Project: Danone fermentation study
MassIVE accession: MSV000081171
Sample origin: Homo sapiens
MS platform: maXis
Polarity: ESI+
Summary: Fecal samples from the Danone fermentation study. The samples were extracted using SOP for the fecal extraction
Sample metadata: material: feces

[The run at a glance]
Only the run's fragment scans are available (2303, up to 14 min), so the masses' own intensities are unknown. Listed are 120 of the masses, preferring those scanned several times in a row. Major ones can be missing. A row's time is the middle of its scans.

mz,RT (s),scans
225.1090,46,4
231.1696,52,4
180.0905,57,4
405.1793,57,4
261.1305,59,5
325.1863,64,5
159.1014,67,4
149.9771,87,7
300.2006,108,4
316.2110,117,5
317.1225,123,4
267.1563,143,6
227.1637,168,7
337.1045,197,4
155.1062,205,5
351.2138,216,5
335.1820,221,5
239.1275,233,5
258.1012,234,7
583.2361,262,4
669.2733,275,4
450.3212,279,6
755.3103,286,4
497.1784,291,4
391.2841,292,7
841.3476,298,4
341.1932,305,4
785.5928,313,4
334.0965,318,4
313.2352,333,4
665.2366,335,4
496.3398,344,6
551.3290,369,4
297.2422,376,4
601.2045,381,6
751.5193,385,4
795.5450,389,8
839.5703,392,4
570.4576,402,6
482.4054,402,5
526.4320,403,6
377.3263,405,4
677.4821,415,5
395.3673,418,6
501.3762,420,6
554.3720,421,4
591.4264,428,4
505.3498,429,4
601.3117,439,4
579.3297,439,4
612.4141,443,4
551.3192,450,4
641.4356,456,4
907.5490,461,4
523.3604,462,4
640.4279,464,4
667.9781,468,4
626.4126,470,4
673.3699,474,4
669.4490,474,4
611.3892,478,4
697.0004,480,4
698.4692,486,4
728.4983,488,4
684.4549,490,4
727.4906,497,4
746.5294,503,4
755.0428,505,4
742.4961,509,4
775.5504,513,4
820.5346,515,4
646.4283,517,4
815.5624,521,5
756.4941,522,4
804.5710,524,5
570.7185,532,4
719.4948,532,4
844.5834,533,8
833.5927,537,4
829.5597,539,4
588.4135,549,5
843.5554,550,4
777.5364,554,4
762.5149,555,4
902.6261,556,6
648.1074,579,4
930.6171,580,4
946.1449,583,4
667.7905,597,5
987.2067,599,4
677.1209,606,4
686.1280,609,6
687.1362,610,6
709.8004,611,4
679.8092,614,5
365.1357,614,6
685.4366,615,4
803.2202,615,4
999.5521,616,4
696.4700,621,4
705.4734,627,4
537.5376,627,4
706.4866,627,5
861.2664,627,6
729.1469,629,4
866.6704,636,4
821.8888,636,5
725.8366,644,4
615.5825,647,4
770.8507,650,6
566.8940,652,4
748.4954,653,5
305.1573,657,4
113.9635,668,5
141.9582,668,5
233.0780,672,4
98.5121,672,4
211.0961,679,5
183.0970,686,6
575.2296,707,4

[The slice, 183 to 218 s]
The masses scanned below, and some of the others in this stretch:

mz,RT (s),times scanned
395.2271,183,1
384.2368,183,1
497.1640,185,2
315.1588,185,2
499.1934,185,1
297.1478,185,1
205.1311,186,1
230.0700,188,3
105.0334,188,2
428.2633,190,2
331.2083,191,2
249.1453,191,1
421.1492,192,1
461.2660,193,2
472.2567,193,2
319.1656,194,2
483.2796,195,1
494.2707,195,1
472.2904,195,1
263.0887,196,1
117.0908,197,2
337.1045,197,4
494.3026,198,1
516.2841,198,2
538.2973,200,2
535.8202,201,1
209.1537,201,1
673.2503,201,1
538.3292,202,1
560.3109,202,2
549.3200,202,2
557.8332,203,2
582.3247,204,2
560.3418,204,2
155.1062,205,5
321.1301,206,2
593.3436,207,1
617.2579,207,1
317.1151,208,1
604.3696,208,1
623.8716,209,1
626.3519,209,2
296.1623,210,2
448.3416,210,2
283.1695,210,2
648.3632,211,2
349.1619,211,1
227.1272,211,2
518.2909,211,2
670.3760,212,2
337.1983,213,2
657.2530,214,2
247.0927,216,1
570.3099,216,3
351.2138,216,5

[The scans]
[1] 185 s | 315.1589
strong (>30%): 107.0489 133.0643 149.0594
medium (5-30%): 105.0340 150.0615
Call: Likely Platyphyllonol, O=C(CCc1ccc(O)cc1)CC(O)CCc1ccc(O)cc1 or a close isomer (C19H22O4, [M+H]+).
Possible structures for C19H22O4 [M+H]+ (probability): Platyphyllonol, O=C(CCc1ccc(O)cc1)CC(O)CCc1ccc(O)cc1: 35% | none of these: 65%
Peak formulas, by exact mass: 105.0340 C7H5O+ | 107.0489 C7H7O+ | 133.0643 C9H9O+ | 149.0594 C9H9O2+

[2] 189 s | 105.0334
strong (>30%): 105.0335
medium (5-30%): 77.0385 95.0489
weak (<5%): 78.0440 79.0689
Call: Ion formula C7H5O+; adduct and structure open. This scan alone may not settle the call.
Possible structures for C7H4O [M+H]+ (probability): bicyclo[2.2.1]hepta-1(6),3,5-trien-2-one, O=C1C=C2C=C=C1C2: 8% | bicyclo[3.1.0]hexa-1,3,5-triene-2-carbaldehyde, O=Cc1ccc2cc1-2: 5% | C=C1C=C=C=CC1=O: 3% | none of these: 84%
Peak formulas, by exact mass: 77.0385 C6H5+ (CO lost) | 105.0335 precursor

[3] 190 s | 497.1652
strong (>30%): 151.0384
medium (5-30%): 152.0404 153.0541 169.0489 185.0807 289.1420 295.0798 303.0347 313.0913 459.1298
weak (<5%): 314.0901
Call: Tentatively COc1cc(C(=O)OCC2OC(Oc3cc(OC)c(OC)c(OC)c3)C(O)C(O)C2O)ccc1O or a related isomer (C23H28O12, [M+H]+). Likely class: Tannins.
Peak formulas, by exact mass: 151.0384 C8H7O3+ | 153.0541 C8H9O3+ | 169.0489 C8H9O4+ | 185.0807 C9H13O4+ | 295.0798 C14H15O7+ | 303.0347 C11H11O10+ | 313.0913 C14H17O8+

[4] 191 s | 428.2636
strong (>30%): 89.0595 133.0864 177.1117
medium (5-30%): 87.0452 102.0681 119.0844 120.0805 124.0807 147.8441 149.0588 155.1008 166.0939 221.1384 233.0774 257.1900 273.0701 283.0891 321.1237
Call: Tentative composition C22H38NO7+.
Peak formulas, by exact mass: 89.0595 C4H9O2+ | 119.0844 C9H11+ | 120.0805 C8H10N+ | 133.0864 C6H13O3+ | 149.0588 C9H9O2+ | 177.1117 C8H17O4+ | 221.1384 C10H21O5+

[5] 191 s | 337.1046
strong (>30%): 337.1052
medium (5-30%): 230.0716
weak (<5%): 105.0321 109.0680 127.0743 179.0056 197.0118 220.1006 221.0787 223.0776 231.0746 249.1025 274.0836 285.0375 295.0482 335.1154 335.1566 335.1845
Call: Ion C18H18NaO5+, likely [M+Na]+ of C18H18O5; structure open. This scan alone may not settle the call.
Possible structures for C18H18O5 [M+Na]+ (probability): Diethylene glycol dibenzoate, O=C(OCCOCCOC(=O)c1ccccc1)c1ccccc1: 10% | none of these: 90%
Peak formulas, by exact mass: 127.0743 C7H11O2+ | 221.0787 C10H14NaO4+ | 230.0716 C17H10O+• | 337.1052 precursor

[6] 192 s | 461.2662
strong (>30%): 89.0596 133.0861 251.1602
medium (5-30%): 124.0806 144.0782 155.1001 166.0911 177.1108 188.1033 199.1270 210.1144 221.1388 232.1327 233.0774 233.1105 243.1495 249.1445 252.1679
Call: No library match. No formula scored well. Fragments with one fitting formula: 133.0861 C6H13O3+, 89.0596 C4H9O2+. Often a marker: 133.0861 (polyethylene glycol unit), 89.0596 (polyethylene glycol unit); isomers are possible.

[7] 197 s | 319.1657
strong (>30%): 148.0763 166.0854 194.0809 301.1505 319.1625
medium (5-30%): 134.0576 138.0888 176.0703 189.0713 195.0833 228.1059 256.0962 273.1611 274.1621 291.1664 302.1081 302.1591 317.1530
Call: Tentative composition C17H23N2O4+. This scan alone may not settle the call.
Peak formulas, by exact mass: 148.0763 C9H10NO+ | 166.0854 C9H12NO2+ | 176.0703 C10H10NO2+ | 194.0809 C10H12NO3+ | 256.0962 C15H14NO3+ | 319.1625 precursor

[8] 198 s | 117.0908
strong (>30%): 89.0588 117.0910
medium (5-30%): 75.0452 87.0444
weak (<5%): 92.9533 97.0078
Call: Ion C6H13O2+, likely [M+H]+ of C6H12O2; structure open. This scan alone may not settle the call.
Possible structures for C6H12O2 [M+H]+ (probability): Methyl pentanoate, CCCCC(=O)OC: 33% | propyl propanoate, CCCOC(=O)CC: 14% | Ethyl isobutyrate, CCOC(=O)C(C)C: 8% | none of these: 45%
Peak formulas, by exact mass: 87.0444 C4H7O2+ (C2H6 lost) | 89.0588 C4H9O2+ (C2H4 lost) | 117.0910 precursor

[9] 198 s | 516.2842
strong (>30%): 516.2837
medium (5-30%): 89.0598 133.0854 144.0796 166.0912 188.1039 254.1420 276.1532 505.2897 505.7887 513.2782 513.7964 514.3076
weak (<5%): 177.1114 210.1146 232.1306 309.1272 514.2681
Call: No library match. No formula scored well. Fragments with one fitting formula: 133.0854 C6H13O3+, 89.0598 C4H9O2+. Often a marker: 133.0854 (polyethylene glycol unit), 89.0598 (polyethylene glycol unit); isomers are possible.

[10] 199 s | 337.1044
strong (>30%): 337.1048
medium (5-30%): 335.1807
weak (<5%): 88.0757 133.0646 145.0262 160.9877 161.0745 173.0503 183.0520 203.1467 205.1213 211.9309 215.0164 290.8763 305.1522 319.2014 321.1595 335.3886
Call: Tentative composition C18H18NaO5+. This scan alone may not settle the call.

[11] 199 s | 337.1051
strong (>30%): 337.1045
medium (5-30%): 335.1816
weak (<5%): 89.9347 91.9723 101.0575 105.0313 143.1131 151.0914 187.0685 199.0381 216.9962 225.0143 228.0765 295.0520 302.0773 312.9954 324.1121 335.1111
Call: Tentative composition C18H18NaO5+. This scan alone may not settle the call.

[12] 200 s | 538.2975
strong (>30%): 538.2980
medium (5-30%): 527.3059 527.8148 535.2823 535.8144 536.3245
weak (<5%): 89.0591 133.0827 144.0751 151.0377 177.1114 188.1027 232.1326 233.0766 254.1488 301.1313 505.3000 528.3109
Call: Tentative composition C26H45NNaO9+. This ion alone may not settle the call.

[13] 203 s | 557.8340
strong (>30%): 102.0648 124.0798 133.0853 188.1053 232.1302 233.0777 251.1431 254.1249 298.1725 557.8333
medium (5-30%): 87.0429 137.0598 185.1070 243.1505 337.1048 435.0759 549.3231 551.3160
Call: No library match. No formula scored well. Fragments with one fitting formula: 137.0598 C8H9O2+, 133.0853 C6H13O3+. Often a marker: 133.0853 (polyethylene glycol unit); isomers are possible.

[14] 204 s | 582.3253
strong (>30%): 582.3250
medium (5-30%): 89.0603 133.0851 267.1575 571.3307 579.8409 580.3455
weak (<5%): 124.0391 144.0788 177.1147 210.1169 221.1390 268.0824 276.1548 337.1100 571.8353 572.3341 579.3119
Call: Tentative composition C28H49NNaO10+. This ion alone may not settle the call.

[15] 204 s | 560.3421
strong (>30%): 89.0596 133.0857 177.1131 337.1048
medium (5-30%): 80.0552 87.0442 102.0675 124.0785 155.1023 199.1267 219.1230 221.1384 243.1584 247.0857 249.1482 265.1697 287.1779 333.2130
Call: Tentative composition C28H50NO10+. This scan alone may not settle the call.

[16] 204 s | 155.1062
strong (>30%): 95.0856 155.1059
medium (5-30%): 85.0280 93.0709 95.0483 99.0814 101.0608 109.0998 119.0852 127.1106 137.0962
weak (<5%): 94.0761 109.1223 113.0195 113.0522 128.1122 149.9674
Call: Ion C9H15O2+, likely [M+H]+ of C9H14O2; structure open. This scan alone may not settle the call.
Possible structures for C9H14O2 [M+H]+ (probability): Octahydrocoumarin, trans-(-)-, O=C1CCC2CCCCC2O1: 30% | 5-pent-1-enyloxolan-2-one, CCCC=CC1CCC(=O)O1: 16% | 5-(3-methylbut-1-enyl)oxolan-2-one, CC(C)C=CC1CCC(=O)O1: 4% | 5-(2,2-dimethylcyclopropyl)oxolan-2-one, CC1(C)CC1C1CCC(=O)O1: 3% | none of these: 47%
Peak formulas, by exact mass: 85.0280 C4H5O2+ (C5H10 lost) | 95.0483 C6H7O+ (C3H8O lost) | 95.0856 C7H11+ (C2H4O2 lost) | 119.0852 C9H11+ (2 H2O lost) | 127.1106 C8H15O+ (CO lost) | 137.0962 C9H13O+ (H2O lost) | 155.1059 precursor

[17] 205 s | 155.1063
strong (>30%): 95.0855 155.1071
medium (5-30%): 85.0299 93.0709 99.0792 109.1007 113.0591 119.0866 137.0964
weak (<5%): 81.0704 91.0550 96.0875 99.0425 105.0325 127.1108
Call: Ion C9H15O2+, likely [M+H]+ of C9H14O2; structure open. Likely class: Lactones. This scan alone may not settle the call.
Possible structures for C9H14O2 [M+H]+ (probability): Octahydrocoumarin, trans-(-)-, O=C1CCC2CCCCC2O1: 30% | 5-pent-1-enyloxolan-2-one, CCCC=CC1CCC(=O)O1: 16% | 5-(3-methylbut-1-enyl)oxolan-2-one, CC(C)C=CC1CCC(=O)O1: 4% | 5-(2,2-dimethylcyclopropyl)oxolan-2-one, CC1(C)CC1C1CCC(=O)O1: 3% | none of these: 47%
Peak formulas, by exact mass: 81.0704 C6H9+ (C3H6O2 lost) | 91.0550 C7H7+ | 95.0855 C7H11+ (C2H4O2 lost) | 109.1007 C8H13+ (CH2O2 lost) | 113.0591 C6H9O2+ (C3H6 lost) | 127.1108 C8H15O+ (CO lost) | 137.0964 C9H13O+ (H2O lost) | 155.1071 precursor

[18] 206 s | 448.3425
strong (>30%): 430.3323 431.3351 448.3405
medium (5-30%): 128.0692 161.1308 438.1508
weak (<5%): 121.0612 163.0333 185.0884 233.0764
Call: Ion formula C27H46NO4+; adduct and structure open. Likely class: Steroids and steroid derivatives. This scan alone may not settle the call.
Peak formulas, by exact mass: 430.3323 C27H44NO3+ (H2O lost) | 448.3405 precursor

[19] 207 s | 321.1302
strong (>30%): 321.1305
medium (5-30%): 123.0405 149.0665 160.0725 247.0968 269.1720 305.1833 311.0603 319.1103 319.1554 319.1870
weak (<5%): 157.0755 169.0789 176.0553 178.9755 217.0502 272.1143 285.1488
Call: Tentative composition C15H22NaO6+. This scan alone may not settle the call.

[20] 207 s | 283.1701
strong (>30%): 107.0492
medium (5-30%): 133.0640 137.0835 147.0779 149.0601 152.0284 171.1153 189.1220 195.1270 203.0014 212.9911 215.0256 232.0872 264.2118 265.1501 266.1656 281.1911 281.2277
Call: Tentative composition C19H23O2+. This scan alone may not settle the call.
Peak formulas, by exact mass: 107.0492 C7H7O+ | 133.0640 C9H9O+ | 149.0601 C9H9O2+

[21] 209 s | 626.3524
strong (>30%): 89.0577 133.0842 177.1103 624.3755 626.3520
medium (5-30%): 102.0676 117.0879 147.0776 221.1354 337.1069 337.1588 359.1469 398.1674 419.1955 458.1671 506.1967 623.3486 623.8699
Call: Tentative composition C30H53NNaO11+. This ion alone may not settle the call.

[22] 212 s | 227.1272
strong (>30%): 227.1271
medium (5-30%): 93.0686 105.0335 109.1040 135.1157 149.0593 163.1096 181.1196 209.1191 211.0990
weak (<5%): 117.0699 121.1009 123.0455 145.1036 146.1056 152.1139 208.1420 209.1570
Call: Tentative composition C12H19O4+.

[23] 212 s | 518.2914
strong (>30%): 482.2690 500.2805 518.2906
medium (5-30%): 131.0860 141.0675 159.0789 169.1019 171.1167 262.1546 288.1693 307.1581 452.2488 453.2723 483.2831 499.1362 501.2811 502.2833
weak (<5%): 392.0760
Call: Tentative composition C27H45NNaO5S+. This scan alone may not settle the call.
Peak formulas, by exact mass: 131.0860 C10H11+ | 171.1167 C13H15+ | 288.1693 C16H25NaO3+• | 500.2805 C27H43NNaO4S+ (H2O lost) | 518.2906 precursor

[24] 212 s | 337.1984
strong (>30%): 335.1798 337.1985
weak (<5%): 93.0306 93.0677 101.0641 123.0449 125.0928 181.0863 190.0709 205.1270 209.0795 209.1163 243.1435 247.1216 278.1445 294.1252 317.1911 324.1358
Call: Tentative composition C15H25N6O3+. This scan alone may not settle the call.

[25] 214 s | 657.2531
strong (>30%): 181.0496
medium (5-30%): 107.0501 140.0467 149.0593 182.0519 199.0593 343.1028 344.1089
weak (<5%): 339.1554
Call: Ion C34H41O13+, likely [M+H]+ of C34H40O13; structure open.
Possible structures for C34H40O13 [M+H]+ (probability): COc1cc(C(=O)OCC2OC(OC(CCc3ccc(O)cc3)CC(=O)CCc3ccc(O)cc3)C(O)C(O)C2O)cc(OC)c1O (in silico): 12% | none of these: 88%
Peak formulas, by exact mass: 149.0593 C9H9O2+ | 181.0496 C9H9O4+ | 199.0593 C9H11O5+ | 343.1028 C15H19O9+

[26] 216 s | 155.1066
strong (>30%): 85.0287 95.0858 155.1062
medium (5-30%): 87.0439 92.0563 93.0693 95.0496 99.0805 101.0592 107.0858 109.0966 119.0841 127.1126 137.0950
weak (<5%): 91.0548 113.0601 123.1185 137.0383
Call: Ion C9H15O2+, likely [M+H]+ of C9H14O2; structure open.
Possible structures for C9H14O2 [M+H]+ (probability): 5-pent-1-enyloxolan-2-one, CCCC=CC1CCC(=O)O1: 14% | 5-(3-methylbut-1-enyl)oxolan-2-one, CC(C)C=CC1CCC(=O)O1: 4% | none of these: 82%
Peak formulas, by exact mass: 85.0287 C4H5O2+ (C5H10 lost) | 87.0439 C4H7O2+ (C5H8 lost) | 91.0548 C7H7+ | 93.0693 C7H9+ (C2H6O2 lost) | 95.0496 C6H7O+ (C3H8O lost) | 95.0858 C7H11+ (C2H4O2 lost) | 99.0805 C6H11O+ (C3H4O lost) | 101.0592 C5H9O2+ (C4H6 lost) | 107.0858 C8H11+ (CH4O2 lost) | 113.0601 C6H9O2+ (C3H6 lost) | 137.0950 C9H13O+ (H2O lost) | 155.1062 precursor

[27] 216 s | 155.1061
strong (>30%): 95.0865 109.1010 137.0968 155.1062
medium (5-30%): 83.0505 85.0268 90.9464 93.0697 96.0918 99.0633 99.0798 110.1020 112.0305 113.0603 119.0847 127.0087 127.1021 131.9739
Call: Ion formula C9H15O2+; adduct and structure open. This scan alone may not settle the call.
Possible structures for C9H14O2 [M+H]+ (probability): Octahydrocoumarin, trans-(-)-, O=C1CCC2CCCCC2O1: 25% | 5-(1-methylcyclobutyl)oxolan-2-one, CC1(C2CCC(=O)O2)CCC1: 8% | 5-pentylideneoxolan-2-one, CCCCC=C1CCC(=O)O1: 7% | none of these: 60%
Peak formulas, by exact mass: 93.0697 C7H9+ (C2H6O2 lost) | 99.0798 C6H11O+ (C3H4O lost) | 109.1010 C8H13+ (CH2O2 lost) | 113.0603 C6H9O2+ (C3H6 lost) | 119.0847 C9H11+ (2 H2O lost) | 137.0968 C9H13O+ (H2O lost) | 155.1062 precursor

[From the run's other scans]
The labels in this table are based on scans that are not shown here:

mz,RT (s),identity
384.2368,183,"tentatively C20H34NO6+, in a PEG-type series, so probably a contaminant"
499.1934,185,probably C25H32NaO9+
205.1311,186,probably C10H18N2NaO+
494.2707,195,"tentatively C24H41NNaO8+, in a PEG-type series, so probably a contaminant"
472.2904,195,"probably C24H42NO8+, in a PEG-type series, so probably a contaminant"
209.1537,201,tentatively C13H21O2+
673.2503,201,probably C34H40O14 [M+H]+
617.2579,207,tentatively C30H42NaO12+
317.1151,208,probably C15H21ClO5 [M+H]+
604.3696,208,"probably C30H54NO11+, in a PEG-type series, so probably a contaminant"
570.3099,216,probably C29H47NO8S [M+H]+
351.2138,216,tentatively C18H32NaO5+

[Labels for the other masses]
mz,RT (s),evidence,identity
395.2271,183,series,"likely an ethoxylated polymer, one of a series 44.026 Da apart in neutral mass"
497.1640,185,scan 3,"tentatively COc1cc(C(=O)OCC2OC(Oc3cc(OC)c(OC)c(OC)c3)C(O)C(O)C2O)ccc1O or an isomer, C23H28O12 [M+H]+"
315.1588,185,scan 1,"likely Platyphyllonol or an isomer, C19H22O4 [M+H]+"
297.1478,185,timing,probably [M+H-H2O]+ of the molecule that gives 315.1588 (likely Platyphyllonol or an isomer)
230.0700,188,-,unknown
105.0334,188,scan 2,probably C7H5O+
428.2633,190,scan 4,"tentatively C22H38NO7+, in a PEG-type series, so probably a contaminant"
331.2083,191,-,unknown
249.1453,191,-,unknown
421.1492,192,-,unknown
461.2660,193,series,"likely an ethoxylated polymer, one of a series 44.026 Da apart in neutral mass"
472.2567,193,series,"likely an ethoxylated polymer, one of a series 44.026 Da apart in neutral mass"
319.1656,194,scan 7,tentatively C17H23N2O4+
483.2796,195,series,"likely an ethoxylated polymer, one of a series 44.026 Da apart in neutral mass"
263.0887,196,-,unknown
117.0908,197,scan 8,probably C6H12O2 [M+H]+
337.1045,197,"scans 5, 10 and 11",probably C18H18O5 [M+Na]+
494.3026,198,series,"likely an ethoxylated polymer, one of a series 44.026 Da apart in neutral mass"
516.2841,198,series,"likely an ethoxylated polymer, one of a series 44.026 Da apart in neutral mass"
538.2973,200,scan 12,"tentatively C26H45NNaO9+, in a PEG-type series, so probably a contaminant"
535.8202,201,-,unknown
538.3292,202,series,"likely an ethoxylated polymer, one of a series 44.026 Da apart in neutral mass"
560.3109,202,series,"likely an ethoxylated polymer, one of a series 44.026 Da apart in neutral mass"
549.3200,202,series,"likely an ethoxylated polymer, one of a series 44.026 Da apart in neutral mass"
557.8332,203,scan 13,unknown
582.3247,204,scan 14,"tentatively C28H49NNaO10+, in a PEG-type series, so probably a contaminant"
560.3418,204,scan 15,"tentatively C28H50NO10+, in a PEG-type series, so probably a contaminant"
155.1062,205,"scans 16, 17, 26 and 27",probably C9H14O2 [M+H]+
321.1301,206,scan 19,tentatively C15H22NaO6+
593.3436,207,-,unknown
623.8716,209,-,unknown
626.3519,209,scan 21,"tentatively C30H53NNaO11+, in a PEG-type series, so probably a contaminant"
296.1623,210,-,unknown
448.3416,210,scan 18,probably C27H46NO4+
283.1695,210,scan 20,tentatively C19H23O2+
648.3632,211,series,"likely an ethoxylated polymer, one of a series 44.026 Da apart in neutral mass"
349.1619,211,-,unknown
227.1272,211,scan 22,tentatively C12H19O4+
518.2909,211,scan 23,tentatively C27H45NNaO5S+
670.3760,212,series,"likely an ethoxylated polymer, one of a series 44.026 Da apart in neutral mass"
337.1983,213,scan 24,tentatively C15H25N6O3+
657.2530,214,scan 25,probably C34H40O13 [M+H]+
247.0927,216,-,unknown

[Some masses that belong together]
- At 185 s, 2 masses probably come from one molecule, likely Platyphyllonol or an isomer (C19H22O4): 315.1588 [M+H]+ and 297.1478 [M+H-H2O]+.